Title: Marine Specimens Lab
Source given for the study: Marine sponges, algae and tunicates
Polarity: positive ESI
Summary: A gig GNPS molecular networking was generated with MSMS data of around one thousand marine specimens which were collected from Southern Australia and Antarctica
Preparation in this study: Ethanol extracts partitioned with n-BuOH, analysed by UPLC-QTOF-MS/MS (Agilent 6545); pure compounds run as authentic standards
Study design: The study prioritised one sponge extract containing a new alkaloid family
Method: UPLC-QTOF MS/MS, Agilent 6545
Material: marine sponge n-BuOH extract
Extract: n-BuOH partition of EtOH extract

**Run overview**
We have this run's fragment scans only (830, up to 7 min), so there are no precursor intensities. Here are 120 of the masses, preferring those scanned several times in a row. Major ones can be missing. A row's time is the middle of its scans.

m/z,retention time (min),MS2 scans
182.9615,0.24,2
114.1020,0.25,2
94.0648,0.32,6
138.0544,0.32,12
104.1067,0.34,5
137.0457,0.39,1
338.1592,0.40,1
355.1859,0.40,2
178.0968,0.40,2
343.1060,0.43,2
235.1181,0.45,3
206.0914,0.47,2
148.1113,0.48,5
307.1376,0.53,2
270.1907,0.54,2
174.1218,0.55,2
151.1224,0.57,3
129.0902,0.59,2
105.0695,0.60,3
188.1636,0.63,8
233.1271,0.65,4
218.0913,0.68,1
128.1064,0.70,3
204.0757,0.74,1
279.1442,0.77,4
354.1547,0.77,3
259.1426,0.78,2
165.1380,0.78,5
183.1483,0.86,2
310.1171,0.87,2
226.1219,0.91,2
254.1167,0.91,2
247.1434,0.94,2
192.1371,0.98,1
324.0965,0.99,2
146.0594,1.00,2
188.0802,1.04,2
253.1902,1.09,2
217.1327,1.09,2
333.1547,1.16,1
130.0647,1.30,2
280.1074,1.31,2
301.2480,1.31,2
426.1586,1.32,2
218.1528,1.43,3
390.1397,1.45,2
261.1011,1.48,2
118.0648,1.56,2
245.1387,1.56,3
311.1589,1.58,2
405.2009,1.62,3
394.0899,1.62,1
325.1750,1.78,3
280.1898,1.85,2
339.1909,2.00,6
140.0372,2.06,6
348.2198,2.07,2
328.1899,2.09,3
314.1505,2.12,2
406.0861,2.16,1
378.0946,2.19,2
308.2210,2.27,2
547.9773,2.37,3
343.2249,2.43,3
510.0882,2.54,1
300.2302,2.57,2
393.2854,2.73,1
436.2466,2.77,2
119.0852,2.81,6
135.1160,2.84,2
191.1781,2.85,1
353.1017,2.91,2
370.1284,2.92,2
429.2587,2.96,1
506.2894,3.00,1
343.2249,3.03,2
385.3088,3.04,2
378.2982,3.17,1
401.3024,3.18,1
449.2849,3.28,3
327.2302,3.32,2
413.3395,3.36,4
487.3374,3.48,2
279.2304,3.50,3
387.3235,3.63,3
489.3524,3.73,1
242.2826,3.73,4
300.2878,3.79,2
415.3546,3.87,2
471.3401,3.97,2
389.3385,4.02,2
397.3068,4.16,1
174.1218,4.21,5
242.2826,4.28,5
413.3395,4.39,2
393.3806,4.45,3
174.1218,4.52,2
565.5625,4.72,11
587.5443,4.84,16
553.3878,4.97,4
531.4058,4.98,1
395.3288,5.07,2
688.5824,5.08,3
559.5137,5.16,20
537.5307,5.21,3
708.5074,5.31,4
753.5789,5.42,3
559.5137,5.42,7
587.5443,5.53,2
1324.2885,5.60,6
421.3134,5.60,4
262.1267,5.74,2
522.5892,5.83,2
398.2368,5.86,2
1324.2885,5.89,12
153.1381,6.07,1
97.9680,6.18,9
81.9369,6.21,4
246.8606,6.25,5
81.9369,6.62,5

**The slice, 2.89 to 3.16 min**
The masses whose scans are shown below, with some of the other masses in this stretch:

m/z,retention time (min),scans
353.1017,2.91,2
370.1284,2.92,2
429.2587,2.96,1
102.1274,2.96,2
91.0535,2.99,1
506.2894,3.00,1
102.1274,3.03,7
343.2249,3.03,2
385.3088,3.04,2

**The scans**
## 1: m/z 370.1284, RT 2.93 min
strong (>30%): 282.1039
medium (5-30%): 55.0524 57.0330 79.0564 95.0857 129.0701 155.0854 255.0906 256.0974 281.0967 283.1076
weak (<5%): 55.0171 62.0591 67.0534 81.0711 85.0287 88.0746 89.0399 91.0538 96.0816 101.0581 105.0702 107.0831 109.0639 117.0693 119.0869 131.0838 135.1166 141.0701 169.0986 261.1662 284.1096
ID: Small ions: 155.0854 C12H11+, 129.0701 C10H9+, 95.0857 C7H11+, 57.0330 C3H5O+. No formula scored well. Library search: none.

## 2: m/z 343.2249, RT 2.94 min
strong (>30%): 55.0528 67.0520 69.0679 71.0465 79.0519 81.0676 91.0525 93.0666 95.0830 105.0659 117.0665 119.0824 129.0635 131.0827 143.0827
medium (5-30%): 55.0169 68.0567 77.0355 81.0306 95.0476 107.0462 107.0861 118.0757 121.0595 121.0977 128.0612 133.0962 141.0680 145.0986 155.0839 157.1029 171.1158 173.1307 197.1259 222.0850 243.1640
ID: The ion is C22H31O3+. Some main peaks are unassigned, so the spectrum may be mixed.

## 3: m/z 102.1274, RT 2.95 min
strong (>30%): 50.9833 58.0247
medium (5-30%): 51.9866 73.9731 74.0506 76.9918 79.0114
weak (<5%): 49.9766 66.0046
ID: Best ion formula, uncertain: C6H16N+. Some main peaks are unassigned, so the spectrum may be mixed.

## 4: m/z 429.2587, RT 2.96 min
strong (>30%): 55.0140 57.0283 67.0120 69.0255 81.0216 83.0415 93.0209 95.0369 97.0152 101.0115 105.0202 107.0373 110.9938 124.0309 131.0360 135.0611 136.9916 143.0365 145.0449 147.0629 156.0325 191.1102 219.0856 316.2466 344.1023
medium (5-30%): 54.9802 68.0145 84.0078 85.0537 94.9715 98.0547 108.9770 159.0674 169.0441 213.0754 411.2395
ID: Best ion formula, uncertain: C24H38NaO5+. Another ion of the same compound would help confirm this. Some main peaks are unassigned, so the spectrum may be mixed.

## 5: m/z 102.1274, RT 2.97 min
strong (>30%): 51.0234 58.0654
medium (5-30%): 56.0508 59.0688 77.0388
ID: C6H16N+; most likely C6H15N as [M+H]+. No structure assigned.

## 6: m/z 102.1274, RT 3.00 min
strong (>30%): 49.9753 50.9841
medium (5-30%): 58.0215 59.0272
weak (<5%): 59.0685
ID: The ion is C6H16N+. Some main peaks are unassigned, so the spectrum may be mixed.

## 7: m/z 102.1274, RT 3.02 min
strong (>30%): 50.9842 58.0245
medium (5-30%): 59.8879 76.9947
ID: Best ion formula, uncertain: C6H16N+. Some main peaks are unassigned, so the spectrum may be mixed.

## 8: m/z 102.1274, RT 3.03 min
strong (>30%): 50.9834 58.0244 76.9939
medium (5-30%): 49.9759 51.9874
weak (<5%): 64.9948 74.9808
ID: Best ion formula, uncertain: C6H16N+. Some main peaks are unassigned, so the spectrum may be mixed.

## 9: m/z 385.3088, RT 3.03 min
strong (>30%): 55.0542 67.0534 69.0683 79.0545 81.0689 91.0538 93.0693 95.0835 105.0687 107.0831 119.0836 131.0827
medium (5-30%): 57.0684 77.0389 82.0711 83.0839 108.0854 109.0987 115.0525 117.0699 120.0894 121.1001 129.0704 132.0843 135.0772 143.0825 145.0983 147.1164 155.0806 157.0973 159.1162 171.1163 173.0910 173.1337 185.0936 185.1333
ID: Best ion formula, uncertain: C26H41O2+. Estimated probability 0.88.
Peak assignments:
55.0542 = C4H7+
57.0684 = C4H9+
67.0534 = C5H7+
69.0683 = C5H9+
77.0389 = C6H5+
79.0545 = C6H7+
81.0689 = C6H9+
91.0538 = C7H7+
93.0693 = C7H9+
105.0687 = C8H9+
117.0699 = C9H9+
121.1001 = C9H13+
129.0704 = C10H9+
147.1164 = C11H15+
159.1162 = C12H15+
171.1163 = C13H15+
173.1337 = C13H17+
185.1333 = C14H17+

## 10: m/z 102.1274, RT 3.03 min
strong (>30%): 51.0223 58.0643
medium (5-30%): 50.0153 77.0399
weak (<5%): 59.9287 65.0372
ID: C6H16N+; most likely C6H15N as [M+H]+. No structure assigned. Estimated probability 0.88. Likely class: Organonitrogen compounds.
Possible structures (probability):
Triethylamine, CCN(CC)CC as [M+H]+ 41%
trimethyl(propyl)azanium, CCC[N+](C)(C)C as [M]+ 6%
N,N-dimethylbutylamine, CCCCN(C)C as [M+H]+ 5%
hexylamine, CCCCCCN as [M+H]+ 3%
other 45%
Peak assignments:
58.0643 = C3H8N+ (loss of C3H8)

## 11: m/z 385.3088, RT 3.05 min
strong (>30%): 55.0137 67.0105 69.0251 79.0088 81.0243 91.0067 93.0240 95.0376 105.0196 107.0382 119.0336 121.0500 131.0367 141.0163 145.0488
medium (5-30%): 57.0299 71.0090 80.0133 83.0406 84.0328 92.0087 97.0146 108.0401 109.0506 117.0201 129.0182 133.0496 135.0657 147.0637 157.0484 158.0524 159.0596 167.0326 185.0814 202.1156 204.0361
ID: Best ion formula, uncertain: C26H41O2+. A better scan would help confirm this. Some main peaks are unassigned, so the spectrum may be mixed.

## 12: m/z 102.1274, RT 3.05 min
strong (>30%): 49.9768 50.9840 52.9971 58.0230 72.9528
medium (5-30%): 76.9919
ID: Best ion formula, uncertain: C6H16N+. Some main peaks are unassigned, so the spectrum may be mixed.

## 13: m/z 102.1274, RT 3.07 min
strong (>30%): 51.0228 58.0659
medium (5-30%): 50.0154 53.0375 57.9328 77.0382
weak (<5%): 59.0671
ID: C6H16N+; most likely C6H15N as [M+H]+. No structure assigned.

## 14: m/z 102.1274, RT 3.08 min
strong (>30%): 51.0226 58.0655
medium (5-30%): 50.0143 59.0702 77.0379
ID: C6H16N+; most likely C6H15N as [M+H]+. No structure assigned.

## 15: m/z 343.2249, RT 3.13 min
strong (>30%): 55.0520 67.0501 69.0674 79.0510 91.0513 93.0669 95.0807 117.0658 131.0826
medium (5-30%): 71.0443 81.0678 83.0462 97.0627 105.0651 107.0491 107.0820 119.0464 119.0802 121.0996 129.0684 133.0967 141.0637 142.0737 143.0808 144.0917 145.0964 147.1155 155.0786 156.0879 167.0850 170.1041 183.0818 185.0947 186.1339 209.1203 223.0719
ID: The ion is C22H31O3+. Some main peaks are unassigned, so the spectrum may be mixed.

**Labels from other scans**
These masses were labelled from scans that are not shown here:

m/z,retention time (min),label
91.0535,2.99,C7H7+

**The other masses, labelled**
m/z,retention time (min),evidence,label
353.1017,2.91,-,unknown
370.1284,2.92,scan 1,unknown
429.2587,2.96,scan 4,tentatively C24H38NaO5+ (the spectrum may be mixed)
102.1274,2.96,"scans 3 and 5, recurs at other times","probably C6H15N [M+H]+ (perhaps background, or a peak's tail)"
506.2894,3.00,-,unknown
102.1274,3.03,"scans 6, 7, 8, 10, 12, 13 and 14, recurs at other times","probably C6H15N [M+H]+ (perhaps background, or a peak's tail)"
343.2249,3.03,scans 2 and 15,probably C22H31O3+ (the spectrum may be mixed)
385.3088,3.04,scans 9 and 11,tentatively C26H41O2+